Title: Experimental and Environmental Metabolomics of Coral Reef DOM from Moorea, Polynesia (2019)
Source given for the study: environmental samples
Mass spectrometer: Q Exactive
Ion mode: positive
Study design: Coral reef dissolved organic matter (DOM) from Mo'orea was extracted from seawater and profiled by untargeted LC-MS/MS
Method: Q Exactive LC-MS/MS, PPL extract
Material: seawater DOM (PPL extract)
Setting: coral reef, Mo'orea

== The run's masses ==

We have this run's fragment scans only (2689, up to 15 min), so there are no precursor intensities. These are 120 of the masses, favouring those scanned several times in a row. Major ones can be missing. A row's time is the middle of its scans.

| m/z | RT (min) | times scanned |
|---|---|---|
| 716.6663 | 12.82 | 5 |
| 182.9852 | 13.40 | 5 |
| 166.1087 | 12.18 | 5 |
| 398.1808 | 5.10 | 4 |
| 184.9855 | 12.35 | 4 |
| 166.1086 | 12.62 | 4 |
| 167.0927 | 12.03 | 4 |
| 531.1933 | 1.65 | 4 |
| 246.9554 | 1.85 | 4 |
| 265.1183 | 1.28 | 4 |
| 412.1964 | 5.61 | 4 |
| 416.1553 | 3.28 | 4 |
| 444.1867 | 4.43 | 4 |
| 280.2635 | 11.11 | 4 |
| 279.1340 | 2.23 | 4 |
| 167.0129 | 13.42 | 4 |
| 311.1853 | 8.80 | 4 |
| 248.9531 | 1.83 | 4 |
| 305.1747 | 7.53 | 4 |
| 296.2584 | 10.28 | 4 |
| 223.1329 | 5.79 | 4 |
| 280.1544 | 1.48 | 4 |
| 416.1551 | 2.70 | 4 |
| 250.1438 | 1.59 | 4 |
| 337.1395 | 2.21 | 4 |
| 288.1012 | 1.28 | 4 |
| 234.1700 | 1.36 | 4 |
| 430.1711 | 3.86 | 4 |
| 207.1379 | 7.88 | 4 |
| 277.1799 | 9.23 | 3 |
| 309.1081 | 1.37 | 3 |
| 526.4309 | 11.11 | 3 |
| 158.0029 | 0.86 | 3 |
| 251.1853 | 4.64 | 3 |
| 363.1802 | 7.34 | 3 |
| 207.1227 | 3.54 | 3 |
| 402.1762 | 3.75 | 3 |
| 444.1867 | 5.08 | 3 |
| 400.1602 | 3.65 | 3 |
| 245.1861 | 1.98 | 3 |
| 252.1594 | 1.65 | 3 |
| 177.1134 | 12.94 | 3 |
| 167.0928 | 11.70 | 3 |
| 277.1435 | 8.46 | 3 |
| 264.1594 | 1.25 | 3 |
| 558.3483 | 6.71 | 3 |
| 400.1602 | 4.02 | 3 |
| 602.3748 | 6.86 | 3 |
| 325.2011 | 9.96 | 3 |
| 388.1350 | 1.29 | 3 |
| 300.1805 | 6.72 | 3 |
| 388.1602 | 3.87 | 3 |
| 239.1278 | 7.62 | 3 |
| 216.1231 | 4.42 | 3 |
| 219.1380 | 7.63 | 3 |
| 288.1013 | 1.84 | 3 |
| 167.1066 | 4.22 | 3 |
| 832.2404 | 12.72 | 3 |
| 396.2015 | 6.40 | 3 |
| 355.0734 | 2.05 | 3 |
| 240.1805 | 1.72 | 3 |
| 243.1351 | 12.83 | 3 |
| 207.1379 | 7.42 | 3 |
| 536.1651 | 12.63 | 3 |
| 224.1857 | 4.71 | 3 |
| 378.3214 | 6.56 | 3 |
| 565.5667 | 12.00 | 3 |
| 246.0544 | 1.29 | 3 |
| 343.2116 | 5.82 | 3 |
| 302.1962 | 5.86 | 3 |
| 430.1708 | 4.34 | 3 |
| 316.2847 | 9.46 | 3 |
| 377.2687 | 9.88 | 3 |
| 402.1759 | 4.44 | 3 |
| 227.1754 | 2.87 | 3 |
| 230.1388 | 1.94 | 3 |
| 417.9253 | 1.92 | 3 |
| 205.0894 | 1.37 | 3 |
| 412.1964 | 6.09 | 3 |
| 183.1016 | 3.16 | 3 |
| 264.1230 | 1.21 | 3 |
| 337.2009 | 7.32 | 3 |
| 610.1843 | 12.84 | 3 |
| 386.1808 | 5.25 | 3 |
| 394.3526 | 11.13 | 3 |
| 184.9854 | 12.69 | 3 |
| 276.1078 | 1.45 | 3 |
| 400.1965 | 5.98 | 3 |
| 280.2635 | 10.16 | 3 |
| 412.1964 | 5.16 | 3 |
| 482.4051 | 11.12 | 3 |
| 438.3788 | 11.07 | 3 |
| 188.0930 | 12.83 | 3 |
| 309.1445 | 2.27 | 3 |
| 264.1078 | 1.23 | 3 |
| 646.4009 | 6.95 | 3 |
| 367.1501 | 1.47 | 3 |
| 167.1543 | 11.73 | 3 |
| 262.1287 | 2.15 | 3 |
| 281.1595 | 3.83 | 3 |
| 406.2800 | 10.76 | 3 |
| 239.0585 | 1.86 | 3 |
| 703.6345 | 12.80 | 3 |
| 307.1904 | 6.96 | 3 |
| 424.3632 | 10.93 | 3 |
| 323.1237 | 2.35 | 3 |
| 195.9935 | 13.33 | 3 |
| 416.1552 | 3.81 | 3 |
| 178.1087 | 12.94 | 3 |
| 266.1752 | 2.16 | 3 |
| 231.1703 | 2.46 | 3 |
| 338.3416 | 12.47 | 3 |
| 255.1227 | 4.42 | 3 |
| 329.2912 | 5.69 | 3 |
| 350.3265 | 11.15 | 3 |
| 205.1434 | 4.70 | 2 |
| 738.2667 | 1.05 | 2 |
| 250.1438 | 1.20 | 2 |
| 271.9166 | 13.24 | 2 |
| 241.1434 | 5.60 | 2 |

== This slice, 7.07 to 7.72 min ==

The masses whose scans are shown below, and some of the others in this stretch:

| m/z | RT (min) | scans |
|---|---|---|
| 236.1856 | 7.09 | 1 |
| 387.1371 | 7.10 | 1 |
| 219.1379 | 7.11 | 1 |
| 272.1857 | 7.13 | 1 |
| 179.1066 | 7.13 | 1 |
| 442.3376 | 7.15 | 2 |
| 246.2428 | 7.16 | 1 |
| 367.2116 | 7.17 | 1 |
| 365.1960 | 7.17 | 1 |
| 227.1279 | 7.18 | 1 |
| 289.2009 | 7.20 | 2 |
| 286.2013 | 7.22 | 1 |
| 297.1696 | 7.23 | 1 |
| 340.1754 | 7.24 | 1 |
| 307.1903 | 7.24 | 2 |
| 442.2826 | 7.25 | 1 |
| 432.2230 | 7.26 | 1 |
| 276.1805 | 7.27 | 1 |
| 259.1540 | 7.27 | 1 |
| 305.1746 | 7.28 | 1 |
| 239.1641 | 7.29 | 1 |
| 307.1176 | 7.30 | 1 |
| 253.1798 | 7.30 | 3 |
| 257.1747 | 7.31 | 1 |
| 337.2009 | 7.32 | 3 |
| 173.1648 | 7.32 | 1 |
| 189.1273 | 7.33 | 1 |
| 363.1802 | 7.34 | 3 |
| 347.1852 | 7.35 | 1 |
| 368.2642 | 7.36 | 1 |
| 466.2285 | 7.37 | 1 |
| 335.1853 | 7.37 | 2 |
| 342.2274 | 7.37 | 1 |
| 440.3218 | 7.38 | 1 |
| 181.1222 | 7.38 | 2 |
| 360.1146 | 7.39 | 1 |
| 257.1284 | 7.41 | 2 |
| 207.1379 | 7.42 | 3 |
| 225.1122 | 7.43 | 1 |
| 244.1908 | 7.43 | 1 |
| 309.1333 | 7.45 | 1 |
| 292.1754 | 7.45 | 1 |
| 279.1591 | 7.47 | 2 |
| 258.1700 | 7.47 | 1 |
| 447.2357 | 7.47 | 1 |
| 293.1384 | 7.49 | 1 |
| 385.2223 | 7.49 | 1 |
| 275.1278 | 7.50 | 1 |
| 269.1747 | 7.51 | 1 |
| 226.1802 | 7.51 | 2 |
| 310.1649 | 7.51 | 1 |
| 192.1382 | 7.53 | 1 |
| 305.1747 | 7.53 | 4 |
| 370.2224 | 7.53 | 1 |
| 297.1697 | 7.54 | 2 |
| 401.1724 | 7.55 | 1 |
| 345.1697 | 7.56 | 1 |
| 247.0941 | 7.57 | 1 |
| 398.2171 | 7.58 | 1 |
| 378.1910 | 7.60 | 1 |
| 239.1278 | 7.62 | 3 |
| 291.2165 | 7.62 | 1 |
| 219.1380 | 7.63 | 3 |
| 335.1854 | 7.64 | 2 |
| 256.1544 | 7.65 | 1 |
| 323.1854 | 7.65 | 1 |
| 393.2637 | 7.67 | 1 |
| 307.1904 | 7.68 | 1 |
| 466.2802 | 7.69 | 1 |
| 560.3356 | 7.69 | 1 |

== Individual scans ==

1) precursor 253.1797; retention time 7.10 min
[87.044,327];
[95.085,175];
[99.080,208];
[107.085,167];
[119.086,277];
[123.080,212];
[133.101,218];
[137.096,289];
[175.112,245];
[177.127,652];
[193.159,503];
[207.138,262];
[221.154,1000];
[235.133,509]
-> Ion C15H25O3+, likely [M+H]+ of C15H24O3; structure open. Estimated probability 0.88.
Peak assignments:
87.044 = C4H7O2+
95.085 = C7H11+
99.080 = C6H11O+
107.085 = C8H11+
119.086 = C9H11+
123.080 = C8H11O+
133.101 = C10H13+
137.096 = C9H13O+
175.112 = C12H15O+
177.127 = C12H17O+
193.159 = C13H21O+
207.138 = C13H19O2+
221.154 = C14H21O2+

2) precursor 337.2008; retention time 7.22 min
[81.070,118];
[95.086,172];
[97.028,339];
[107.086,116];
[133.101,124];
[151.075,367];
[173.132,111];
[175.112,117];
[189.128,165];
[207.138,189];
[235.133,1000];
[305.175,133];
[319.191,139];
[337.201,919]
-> Ion formula C19H29O5+; adduct and structure open. Estimated probability 1.00.
Peak assignments:
81.070 = C6H9+
95.086 = C7H11+
97.028 = C5H5O2+
107.086 = C8H11+
133.101 = C10H13+
151.075 = C9H11O2+
173.132 = C13H17+
175.112 = C12H15O+
189.128 = C13H17O+
207.138 = C13H19O2+
235.133 = C14H19O3+
305.175 = C18H25O4+
319.191 = C19H27O4+
337.201 = C19H29O5+ precursor

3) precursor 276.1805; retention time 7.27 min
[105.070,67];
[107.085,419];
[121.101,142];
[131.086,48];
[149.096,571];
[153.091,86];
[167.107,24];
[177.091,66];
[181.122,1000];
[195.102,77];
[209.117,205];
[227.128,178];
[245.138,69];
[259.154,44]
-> Ion formula C13H26NO5+; adduct and structure open. Estimated probability 1.00.
Peak assignments:
105.070 = C8H9+
107.085 = C8H11+
131.086 = C10H11+
149.096 = C10H13O+
177.091 = C11H13O2+
181.122 = C11H17O2+
195.102 = C11H15O3+
209.117 = C12H17O3+
227.128 = C12H19O4+
245.138 = C12H21O5+
259.154 = C13H23O5+

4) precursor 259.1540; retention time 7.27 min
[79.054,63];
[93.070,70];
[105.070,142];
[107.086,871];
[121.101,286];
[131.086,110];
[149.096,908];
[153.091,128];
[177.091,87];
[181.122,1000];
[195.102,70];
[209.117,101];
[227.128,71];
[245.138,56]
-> Ion C13H23O5+, likely [M+H]+ of C13H22O5; structure open. Estimated probability 0.98.
Peak assignments:
79.054 = C6H7+
93.070 = C7H9+
105.070 = C8H9+
107.086 = C8H11+
131.086 = C10H11+
149.096 = C10H13O+
153.091 = C9H13O2+
177.091 = C11H13O2+
181.122 = C11H17O2+
195.102 = C11H15O3+
209.117 = C12H17O3+
227.128 = C12H19O4+
245.138 = C12H21O5+

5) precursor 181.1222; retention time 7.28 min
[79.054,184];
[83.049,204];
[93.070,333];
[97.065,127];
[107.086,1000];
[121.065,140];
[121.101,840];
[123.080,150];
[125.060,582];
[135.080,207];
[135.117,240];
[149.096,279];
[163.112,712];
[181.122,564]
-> Ion formula C11H17O2+; adduct and structure open. Estimated probability 1.00.
Peak assignments:
79.054 = C6H7+
83.049 = C5H7O+
93.070 = C7H9+
97.065 = C6H9O+
107.086 = C8H11+
121.065 = C8H9O+
123.080 = C8H11O+
125.060 = C7H9O2+
135.080 = C9H11O+
135.117 = C10H15+
149.096 = C10H13O+
163.112 = C11H15O+
181.122 = C11H17O2+ precursor

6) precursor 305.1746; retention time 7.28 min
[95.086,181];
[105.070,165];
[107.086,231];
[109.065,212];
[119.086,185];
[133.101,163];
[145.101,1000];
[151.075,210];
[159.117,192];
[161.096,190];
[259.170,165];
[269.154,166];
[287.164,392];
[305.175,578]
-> Ion formula C18H25O4+; adduct and structure open. Estimated probability 1.00.
Peak assignments:
95.086 = C7H11+
105.070 = C8H9+
107.086 = C8H11+
109.065 = C7H9O+
119.086 = C9H11+
133.101 = C10H13+
145.101 = C11H13+
151.075 = C9H11O2+
159.117 = C12H15+
161.096 = C11H13O+
259.170 = C17H23O2+
269.154 = C18H21O2+
287.164 = C18H23O3+
305.175 = C18H25O4+ precursor

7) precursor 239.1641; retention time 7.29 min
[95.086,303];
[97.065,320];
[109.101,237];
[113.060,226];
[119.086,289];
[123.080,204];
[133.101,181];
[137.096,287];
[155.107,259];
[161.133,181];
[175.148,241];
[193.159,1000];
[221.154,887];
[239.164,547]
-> Ion formula C14H23O3+; adduct and structure open. Estimated probability 1.00.
Peak assignments:
95.086 = C7H11+
97.065 = C6H9O+
109.101 = C8H13+
113.060 = C6H9O2+
119.086 = C9H11+
123.080 = C8H11O+
133.101 = C10H13+
137.096 = C9H13O+
155.107 = C9H15O2+
161.133 = C12H17+
175.148 = C13H19+
193.159 = C13H21O+
221.154 = C14H21O2+
239.164 = C14H23O3+ precursor

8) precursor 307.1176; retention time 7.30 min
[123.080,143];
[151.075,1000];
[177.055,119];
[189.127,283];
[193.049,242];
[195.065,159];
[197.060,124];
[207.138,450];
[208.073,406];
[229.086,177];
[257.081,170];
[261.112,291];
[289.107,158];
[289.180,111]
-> Ion formula C16H19O6+; adduct and structure open. Estimated probability 0.99.
Peak assignments:
123.080 = C8H11O+
151.075 = C9H11O2+
177.055 = C10H9O3+
189.127 = C13H17O+
193.049 = C10H9O4+
195.065 = C10H11O4+
197.060 = C13H9O2+
207.138 = C13H19O2+
208.073 = C11H12O4+•
229.086 = C14H13O3+
257.081 = C15H13O4+
261.112 = C15H17O4+
289.107 = C16H17O5+

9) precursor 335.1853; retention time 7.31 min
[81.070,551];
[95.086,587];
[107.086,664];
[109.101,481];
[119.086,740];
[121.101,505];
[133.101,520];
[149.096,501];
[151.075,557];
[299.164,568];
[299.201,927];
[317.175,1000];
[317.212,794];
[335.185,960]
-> Ion formula C19H27O5+; adduct and structure open. Estimated probability 1.00.
Peak assignments:
81.070 = C6H9+
95.086 = C7H11+
107.086 = C8H11+
109.101 = C8H13+
119.086 = C9H11+
133.101 = C10H13+
149.096 = C10H13O+
151.075 = C9H11O2+
299.164 = C19H23O3+
317.175 = C19H25O4+
335.185 = C19H27O5+ precursor

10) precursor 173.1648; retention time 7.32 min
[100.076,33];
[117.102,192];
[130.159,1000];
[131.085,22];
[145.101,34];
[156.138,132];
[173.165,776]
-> Ion C9H21N2O+, likely [M+H]+ of C9H20N2O; structure open. Estimated probability 0.99. Likely class: Organic carbonic acids and derivatives.
Ranked candidates for C9H20N2O [M+H]+:
1,1-dibutylurea, CCCCN(CCCC)C(N)=O, p=46%
other, p=54%
Peak assignments:
117.102 = C5H13N2O+
130.159 = C8H20N+
156.138 = C9H18NO+
173.165 = C9H21N2O+ precursor

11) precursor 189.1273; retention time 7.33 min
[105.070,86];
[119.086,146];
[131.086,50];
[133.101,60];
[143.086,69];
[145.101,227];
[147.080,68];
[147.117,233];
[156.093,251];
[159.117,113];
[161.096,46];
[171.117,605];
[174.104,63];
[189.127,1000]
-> Ion formula C13H17O+; adduct and structure open. Estimated probability 1.00.
Peak assignments:
105.070 = C8H9+
119.086 = C9H11+
131.086 = C10H11+
133.101 = C10H13+
143.086 = C11H11+
145.101 = C11H13+
147.080 = C10H11O+
147.117 = C11H15+
156.093 = C12H12+•
159.117 = C12H15+
161.096 = C11H13O+
171.117 = C13H15+
174.104 = C12H14O+•
189.127 = C13H17O+ precursor

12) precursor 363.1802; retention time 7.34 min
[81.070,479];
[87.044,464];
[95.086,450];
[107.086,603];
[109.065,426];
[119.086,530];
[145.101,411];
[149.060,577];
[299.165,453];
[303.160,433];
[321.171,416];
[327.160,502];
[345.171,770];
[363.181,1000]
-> Ion C20H27O6+, likely [M+H]+ of C20H26O6; structure open. Estimated probability 0.83.
Peak assignments:
81.070 = C6H9+
87.044 = C4H7O2+
95.086 = C7H11+
107.086 = C8H11+
109.065 = C7H9O+
119.086 = C9H11+
145.101 = C11H13+
149.060 = C9H9O2+
303.160 = C18H23O4+
321.171 = C18H25O5+
327.160 = C20H23O4+
345.171 = C20H25O5+
363.181 = C20H27O6+ precursor

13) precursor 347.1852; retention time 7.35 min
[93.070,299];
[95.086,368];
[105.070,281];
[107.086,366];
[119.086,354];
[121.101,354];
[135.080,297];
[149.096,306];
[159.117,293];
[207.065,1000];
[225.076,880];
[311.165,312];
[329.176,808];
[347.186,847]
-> Ion formula C20H27O5+; adduct and structure open. Estimated probability 0.99.
Peak assignments:
93.070 = C7H9+
95.086 = C7H11+
105.070 = C8H9+
107.086 = C8H11+
119.086 = C9H11+
135.080 = C9H11O+
149.096 = C10H13O+
159.117 = C12H15+
207.065 = C11H11O4+
225.076 = C11H13O5+
311.165 = C20H23O3+
347.186 = C20H27O5+ precursor

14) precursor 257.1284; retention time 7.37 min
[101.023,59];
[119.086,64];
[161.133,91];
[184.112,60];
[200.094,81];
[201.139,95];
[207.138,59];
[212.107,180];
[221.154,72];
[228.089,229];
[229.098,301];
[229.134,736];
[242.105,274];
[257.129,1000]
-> Ion formula C15H17N2O2+; adduct and structure open. Estimated probability 1.00.
Peak assignments:
119.086 = C9H11+
161.133 = C12H17+
184.112 = C13H14N+
200.094 = C12H12N2O+•
201.139 = C13H17N2+
212.107 = C14H14NO+
228.089 = C13H12N2O2+•
229.098 = C13H13N2O2+
229.134 = C14H17N2O+
242.105 = C14H14N2O2+•
257.129 = C15H17N2O2+ precursor

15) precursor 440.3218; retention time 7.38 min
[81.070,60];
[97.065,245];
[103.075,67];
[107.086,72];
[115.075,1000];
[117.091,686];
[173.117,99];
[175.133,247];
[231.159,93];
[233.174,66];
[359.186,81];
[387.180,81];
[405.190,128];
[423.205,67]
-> Ion C21H46NO8+, likely [M+NH4]+ of C21H42O8; structure open. Estimated probability 0.95. Likely class: Organooxygen compounds.
Peak assignments:
81.070 = C6H9+
97.065 = C6H9O+
103.075 = C5H11O2+
107.086 = C8H11+
115.075 = C6H11O2+
117.091 = C6H13O2+
173.117 = C9H17O3+
175.133 = C9H19O3+
231.159 = C12H23O4+
233.174 = C12H25O4+

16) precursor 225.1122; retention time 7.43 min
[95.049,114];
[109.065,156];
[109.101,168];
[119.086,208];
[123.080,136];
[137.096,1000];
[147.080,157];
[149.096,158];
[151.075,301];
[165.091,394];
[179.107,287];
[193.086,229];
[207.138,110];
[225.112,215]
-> Ion C12H17O4+, likely [M+H]+ of C12H16O4; structure open. Estimated probability 0.83.
Ranked candidates for C12H16O4 [M+H]+:
methyl 5-methyl-2,6-dioxobicyclo[3.3.1]nonane-1-carboxylate, COC(=O)C12CCC(=O)C(C)(CCC1=O)C2, p=6%
C=C(C)C1(C(=O)OC)CCC(=O)C(C)C1=O, p=4%
other, p=90%
Peak assignments:
95.049 = C6H7O+
109.065 = C7H9O+
109.101 = C8H13+
119.086 = C9H11+
123.080 = C8H11O+
137.096 = C9H13O+
147.080 = C10H11O+
149.096 = C10H13O+
151.075 = C9H11O2+
165.091 = C10H13O2+
179.107 = C11H15O2+
193.086 = C11H13O3+
225.112 = C12H17O4+ precursor

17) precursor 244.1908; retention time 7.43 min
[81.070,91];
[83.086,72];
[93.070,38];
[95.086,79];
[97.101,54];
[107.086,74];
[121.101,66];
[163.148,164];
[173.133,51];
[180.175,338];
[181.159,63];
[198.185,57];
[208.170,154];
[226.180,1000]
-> Ion C13H26NO3+, likely [M+H]+ of C13H25NO3; structure open. Estimated probability 0.99. Likely class: Fatty Acyls.
Ranked candidates for C13H25NO3 [M+H]+:
13-amino-13-oxotridecanoic acid, NC(=O)CCCCCCCCCCCC(=O)O (in silico), p=21%
other, p=79%
Peak assignments:
81.070 = C6H9+
83.086 = C6H11+
95.086 = C7H11+
97.101 = C7H13+
107.086 = C8H11+
163.148 = C12H19+
173.133 = C13H17+
180.175 = C12H22N+
181.159 = C12H21O+
198.185 = C12H24NO+
208.170 = C13H22NO+
226.180 = C13H24NO2+

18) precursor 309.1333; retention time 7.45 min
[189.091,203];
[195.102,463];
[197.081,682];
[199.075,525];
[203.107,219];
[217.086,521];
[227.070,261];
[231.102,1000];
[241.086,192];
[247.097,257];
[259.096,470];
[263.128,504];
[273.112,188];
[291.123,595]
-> Ion C16H21O6+, likely [M+H]+ of C16H20O6; structure open. Estimated probability 0.98. Likely class: Prenol lipids.
Peak assignments:
189.091 = C12H13O2+
195.102 = C11H15O3+
197.081 = C10H13O4+
199.075 = C13H11O2+
203.107 = C13H15O2+
217.086 = C13H13O3+
227.070 = C14H11O3+
231.102 = C14H15O3+
241.086 = C15H13O3+
247.097 = C14H15O4+
259.096 = C15H15O4+
263.128 = C15H19O4+
273.112 = C16H17O4+
291.123 = C16H19O5+

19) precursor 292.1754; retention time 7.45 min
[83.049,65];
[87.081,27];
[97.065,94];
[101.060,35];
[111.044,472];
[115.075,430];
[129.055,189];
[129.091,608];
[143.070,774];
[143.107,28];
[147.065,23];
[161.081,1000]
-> Ion C13H26NO6+, likely [M+NH4]+ of C13H22O6; structure open. Estimated probability 0.94.
Ranked candidates for C13H22O6 [M+NH4]+:
COC(=O)CCCCC(=O)OCCCCCC(=O)O (in silico), p=7%
O=C(O)CCCCCOC(=O)CCCCCC(=O)O (in silico), p=3%
other, p=90%
Peak assignments:
83.049 = C5H7O+
97.065 = C6H9O+
111.044 = C6H7O2+
115.075 = C6H11O2+
129.055 = C6H9O3+
129.091 = C7H13O2+
143.070 = C7H11O3+
161.081 = C7H13O4+

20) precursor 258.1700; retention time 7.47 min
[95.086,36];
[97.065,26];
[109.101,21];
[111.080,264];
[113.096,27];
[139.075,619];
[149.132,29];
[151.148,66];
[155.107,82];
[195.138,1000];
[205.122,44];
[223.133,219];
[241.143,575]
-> Ion formula C13H24NO4+; adduct and structure open. Estimated probability 1.00.
Peak assignments:
111.080 = C7H11O+
139.075 = C8H11O2+
151.148 = C11H19+
155.107 = C9H15O2+
195.138 = C12H19O2+
205.122 = C13H17O2+
223.133 = C13H19O3+
241.143 = C13H21O4+

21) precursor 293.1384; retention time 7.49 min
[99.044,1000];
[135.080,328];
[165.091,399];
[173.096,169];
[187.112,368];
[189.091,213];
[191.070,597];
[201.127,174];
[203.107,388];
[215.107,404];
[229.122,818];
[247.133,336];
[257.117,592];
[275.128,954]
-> Ion formula C16H21O5+; adduct and structure open. Estimated probability 0.99.
Peak assignments:
99.044 = C5H7O2+
135.080 = C9H11O+
165.091 = C10H13O2+
173.096 = C12H13O+
187.112 = C13H15O+
189.091 = C12H13O2+
191.070 = C11H11O3+
201.127 = C14H17O+
203.107 = C13H15O2+
215.107 = C14H15O2+
229.122 = C15H17O2+
247.133 = C15H19O3+
257.117 = C16H17O3+
275.128 = C16H19O4+

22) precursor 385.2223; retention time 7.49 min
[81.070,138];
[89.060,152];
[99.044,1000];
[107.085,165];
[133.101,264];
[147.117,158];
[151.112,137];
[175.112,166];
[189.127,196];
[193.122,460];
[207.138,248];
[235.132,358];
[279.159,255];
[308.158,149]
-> Best ion formula, uncertain: C20H33O7+. Estimated probability 0.82.
Peak assignments:
81.070 = C6H9+
89.060 = C4H9O2+
99.044 = C5H7O2+
107.085 = C8H11+
133.101 = C10H13+
147.117 = C11H15+
151.112 = C10H15O+
175.112 = C12H15O+
189.127 = C13H17O+
193.122 = C12H17O2+
207.138 = C13H19O2+
235.132 = C14H19O3+
279.159 = C16H23O4+

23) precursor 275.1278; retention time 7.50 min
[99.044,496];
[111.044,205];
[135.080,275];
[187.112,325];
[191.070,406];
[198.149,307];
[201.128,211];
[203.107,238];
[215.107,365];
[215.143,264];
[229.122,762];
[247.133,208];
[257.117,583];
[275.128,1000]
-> Ion formula C16H19O4+; adduct and structure open. Estimated probability 0.97.
Peak assignments:
99.044 = C5H7O2+
111.044 = C6H7O2+
135.080 = C9H11O+
187.112 = C13H15O+
191.070 = C11H11O3+
201.128 = C14H17O+
203.107 = C13H15O2+
215.107 = C14H15O2+
229.122 = C15H17O2+
247.133 = C15H19O3+
257.117 = C16H17O3+
275.128 = C16H19O4+ precursor

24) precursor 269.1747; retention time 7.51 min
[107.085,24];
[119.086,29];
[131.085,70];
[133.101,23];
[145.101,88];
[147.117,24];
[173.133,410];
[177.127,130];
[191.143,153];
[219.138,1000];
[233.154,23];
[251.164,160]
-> Ion C15H25O4+, likely [M+H]+ of C15H24O4; structure open. Estimated probability 0.97.
Peak assignments:
131.085 = C10H11+
145.101 = C11H13+
173.133 = C13H17+
177.127 = C12H17O+
191.143 = C13H19O+
219.138 = C14H19O2+
251.164 = C15H23O3+

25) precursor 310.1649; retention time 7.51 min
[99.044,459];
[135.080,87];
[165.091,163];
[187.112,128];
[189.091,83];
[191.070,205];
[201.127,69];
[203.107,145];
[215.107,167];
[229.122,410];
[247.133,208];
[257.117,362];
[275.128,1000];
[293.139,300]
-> Ion C16H24NO5+, likely [M+NH4]+ of C16H20O5; structure open. Estimated probability 0.90.
Peak assignments:
99.044 = C5H7O2+
135.080 = C9H11O+
165.091 = C10H13O2+
187.112 = C13H15O+
189.091 = C12H13O2+
191.070 = C11H11O3+
201.127 = C14H17O+
203.107 = C13H15O2+
215.107 = C14H15O2+
229.122 = C15H17O2+
247.133 = C15H19O3+
257.117 = C16H17O3+
275.128 = C16H19O4+
293.139 = C16H21O5+

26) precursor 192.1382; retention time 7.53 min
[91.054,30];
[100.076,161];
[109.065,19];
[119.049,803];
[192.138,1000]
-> Best structure, with high confidence: DEET, CCN(CC)C(=O)c1cccc(C)c1 (C12H17NO, [M+H]+). Estimated probability 0.94. Likely class: Benzene and substituted derivatives.
Ranked candidates for C12H17NO [M+H]+:
DEET, CCN(CC)C(=O)c1cccc(C)c1, p=94%
other, p=6%
Peak assignments:
100.076 = C5H10NO+
119.049 = C8H7O+
192.138 = C12H18NO+ precursor

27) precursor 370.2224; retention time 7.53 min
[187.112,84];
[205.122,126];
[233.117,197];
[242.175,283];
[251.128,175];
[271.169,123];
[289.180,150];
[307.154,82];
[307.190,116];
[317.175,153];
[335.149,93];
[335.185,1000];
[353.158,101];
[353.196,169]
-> Ion formula C19H32NO6+; adduct and structure open. Estimated probability 0.99.
Peak assignments:
187.112 = C13H15O+
205.122 = C13H17O2+
242.175 = C13H24NO3+
251.128 = C14H19O4+
271.169 = C18H23O2+
289.180 = C18H25O3+
307.154 = C17H23O5+
307.190 = C18H27O4+
317.175 = C19H25O4+
335.185 = C19H27O5+
353.196 = C19H29O6+

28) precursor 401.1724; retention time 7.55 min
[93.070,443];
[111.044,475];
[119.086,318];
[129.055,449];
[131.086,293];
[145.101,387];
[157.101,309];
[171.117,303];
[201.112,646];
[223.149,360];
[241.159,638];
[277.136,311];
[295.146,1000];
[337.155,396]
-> Best ion formula, uncertain: C21H30KO5+. Estimated probability 0.66.
Peak assignments:
93.070 = C7H9+
111.044 = C6H7O2+
119.086 = C9H11+
129.055 = C6H9O3+
131.086 = C10H11+
145.101 = C11H13+
157.101 = C12H13+
171.117 = C13H15+
201.112 = C10H17O4+
223.149 = C17H19+
241.159 = C17H21O+
277.136 = C18H22K+
295.146 = C18H24KO+

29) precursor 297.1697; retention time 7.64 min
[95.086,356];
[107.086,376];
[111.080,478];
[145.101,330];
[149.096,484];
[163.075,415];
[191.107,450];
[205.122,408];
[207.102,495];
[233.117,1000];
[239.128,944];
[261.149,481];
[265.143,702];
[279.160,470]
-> Ion C16H25O5+, likely [M+H]+ of C16H24O5; structure open. Estimated probability 0.82.
Peak assignments:
95.086 = C7H11+
107.086 = C8H11+
111.080 = C7H11O+
145.101 = C11H13+
149.096 = C10H13O+
163.075 = C10H11O2+
191.107 = C12H15O2+
205.122 = C13H17O2+
207.102 = C12H15O3+
233.117 = C14H17O3+
239.128 = C13H19O4+
261.149 = C16H21O3+
265.143 = C15H21O4+
279.160 = C16H23O4+

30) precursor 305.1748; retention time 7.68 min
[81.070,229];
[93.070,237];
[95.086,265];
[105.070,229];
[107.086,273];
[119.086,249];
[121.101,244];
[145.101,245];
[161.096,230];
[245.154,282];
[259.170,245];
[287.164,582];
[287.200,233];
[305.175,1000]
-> Ion formula C18H25O4+; adduct and structure open. Estimated probability 1.00.
Peak assignments:
81.070 = C6H9+
93.070 = C7H9+
95.086 = C7H11+
105.070 = C8H9+
107.086 = C8H11+
119.086 = C9H11+
145.101 = C11H13+
161.096 = C11H13O+
245.154 = C16H21O2+
259.170 = C17H23O2+
287.164 = C18H23O3+
305.175 = C18H25O4+ precursor

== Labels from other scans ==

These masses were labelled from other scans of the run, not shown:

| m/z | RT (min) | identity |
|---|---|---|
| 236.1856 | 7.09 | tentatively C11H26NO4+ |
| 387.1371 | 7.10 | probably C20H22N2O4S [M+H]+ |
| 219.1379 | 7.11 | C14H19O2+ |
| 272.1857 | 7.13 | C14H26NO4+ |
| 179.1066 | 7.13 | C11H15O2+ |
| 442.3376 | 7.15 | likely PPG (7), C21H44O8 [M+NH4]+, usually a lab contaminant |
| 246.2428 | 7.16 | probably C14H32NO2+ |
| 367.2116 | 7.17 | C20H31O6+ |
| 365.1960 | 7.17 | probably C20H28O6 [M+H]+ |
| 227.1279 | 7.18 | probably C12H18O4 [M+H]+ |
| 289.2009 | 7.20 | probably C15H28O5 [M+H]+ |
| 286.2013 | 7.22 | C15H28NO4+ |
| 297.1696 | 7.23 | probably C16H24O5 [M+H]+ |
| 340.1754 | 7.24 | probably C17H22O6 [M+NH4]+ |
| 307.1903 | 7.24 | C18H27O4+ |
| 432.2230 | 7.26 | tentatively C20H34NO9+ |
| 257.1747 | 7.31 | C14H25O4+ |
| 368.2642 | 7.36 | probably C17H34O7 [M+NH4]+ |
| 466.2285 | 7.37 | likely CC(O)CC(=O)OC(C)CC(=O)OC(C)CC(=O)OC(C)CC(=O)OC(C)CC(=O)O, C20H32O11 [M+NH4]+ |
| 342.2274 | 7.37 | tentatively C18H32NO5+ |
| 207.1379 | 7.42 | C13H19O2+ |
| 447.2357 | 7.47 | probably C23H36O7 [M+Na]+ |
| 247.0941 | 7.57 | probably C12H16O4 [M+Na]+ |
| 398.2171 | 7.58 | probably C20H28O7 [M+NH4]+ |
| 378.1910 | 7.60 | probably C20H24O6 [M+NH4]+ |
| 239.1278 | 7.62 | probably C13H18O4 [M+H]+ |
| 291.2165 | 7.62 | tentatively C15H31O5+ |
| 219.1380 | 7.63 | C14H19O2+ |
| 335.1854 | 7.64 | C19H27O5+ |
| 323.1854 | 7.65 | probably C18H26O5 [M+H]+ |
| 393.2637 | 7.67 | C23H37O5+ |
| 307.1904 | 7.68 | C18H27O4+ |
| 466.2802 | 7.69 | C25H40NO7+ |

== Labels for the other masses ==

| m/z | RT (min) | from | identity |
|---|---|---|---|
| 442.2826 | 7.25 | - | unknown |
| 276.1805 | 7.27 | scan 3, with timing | probably [M+NH4]+ of the molecule that gives 259.1540 (C13H22O5) |
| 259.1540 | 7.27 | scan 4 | probably C13H22O5 [M+H]+ |
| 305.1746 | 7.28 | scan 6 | C18H25O4+ |
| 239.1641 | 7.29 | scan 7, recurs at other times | C14H23O3+ (perhaps background, or a peak's tail) |
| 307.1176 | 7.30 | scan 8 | C16H19O6+ |
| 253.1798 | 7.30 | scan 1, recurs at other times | probably C15H24O3 [M+H]+ (perhaps background, or a peak's tail) |
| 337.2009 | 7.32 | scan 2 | C19H29O5+ |
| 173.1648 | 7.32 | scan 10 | probably C9H20N2O [M+H]+ |
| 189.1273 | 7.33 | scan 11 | C13H17O+ |
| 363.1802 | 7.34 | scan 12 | probably C20H26O6 [M+H]+ |
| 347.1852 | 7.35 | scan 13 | C20H27O5+ |
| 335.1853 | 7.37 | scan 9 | C19H27O5+ |
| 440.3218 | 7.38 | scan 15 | probably C21H42O8 [M+NH4]+ |
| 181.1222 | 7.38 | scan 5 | C11H17O2+ |
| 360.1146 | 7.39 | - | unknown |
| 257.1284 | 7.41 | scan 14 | C15H17N2O2+ |
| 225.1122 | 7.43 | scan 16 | probably C12H16O4 [M+H]+ |
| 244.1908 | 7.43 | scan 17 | probably C13H25NO3 [M+H]+ |
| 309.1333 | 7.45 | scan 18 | probably C16H20O6 [M+H]+ |
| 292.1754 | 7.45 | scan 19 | probably C13H22O6 [M+NH4]+ |
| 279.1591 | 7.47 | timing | probably [M+H-H2O]+ of the molecule that gives 297.1697 (C16H24O5) |
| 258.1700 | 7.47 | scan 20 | C13H24NO4+ |
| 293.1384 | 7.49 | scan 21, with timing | probably [M+H]+ of the molecule that gives 310.1649 (C16H20O5) |
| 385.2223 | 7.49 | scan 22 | tentatively C20H33O7+ |
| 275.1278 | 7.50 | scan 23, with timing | probably [M+H-H2O]+ of the molecule that gives 310.1649 (C16H20O5) |
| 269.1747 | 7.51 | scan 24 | probably C15H24O4 [M+H]+ |
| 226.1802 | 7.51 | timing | probably [M+H-H2O]+ of the molecule that gives 244.1908 (C13H25NO3) |
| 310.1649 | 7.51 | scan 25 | probably C16H20O5 [M+NH4]+ |
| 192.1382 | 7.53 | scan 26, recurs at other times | DEET, C12H17NO [M+H]+ (perhaps background, or a peak's tail) |
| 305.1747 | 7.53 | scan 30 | C18H25O4+ |
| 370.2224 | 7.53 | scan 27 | C19H32NO6+ |
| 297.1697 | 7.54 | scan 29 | probably C16H24O5 [M+H]+ |
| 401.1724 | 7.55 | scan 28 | tentatively C21H30KO5+ |
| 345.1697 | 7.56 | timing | probably [M+H-2H2O]+ of the molecule that gives 398.2171 (C20H28O7) |
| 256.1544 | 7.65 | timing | probably [M+NH4]+ of the molecule that gives 239.1278 (C13H18O4) |
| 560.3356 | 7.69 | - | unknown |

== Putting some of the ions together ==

- At 7.27 min, 2 masses probably come from one molecule, C13H22O5: 259.1540 [M+H]+ and 276.1805 [M+NH4]+.
- At 7.43 min, 2 masses probably come from one molecule, C13H25NO3: 244.1908 [M+H]+ and 226.1802 [M+H-H2O]+.
- At 7.51 min, 3 masses probably come from one molecule, C16H20O5: 310.1649 [M+NH4]+, 293.1384 [M+H]+ and 275.1278 [M+H-H2O]+.
- At 7.54 min, 2 masses probably come from one molecule, C16H24O5: 297.1697 [M+H]+ and 279.1591 [M+H-H2O]+.
- At 7.58 min, 2 masses probably come from one molecule, C20H28O7: 398.2171 [M+NH4]+ and 345.1697 [M+H-2H2O]+.
- At 7.62 min, 2 masses probably come from one molecule, C13H18O4: 239.1278 [M+H]+ and 256.1544 [M+NH4]+.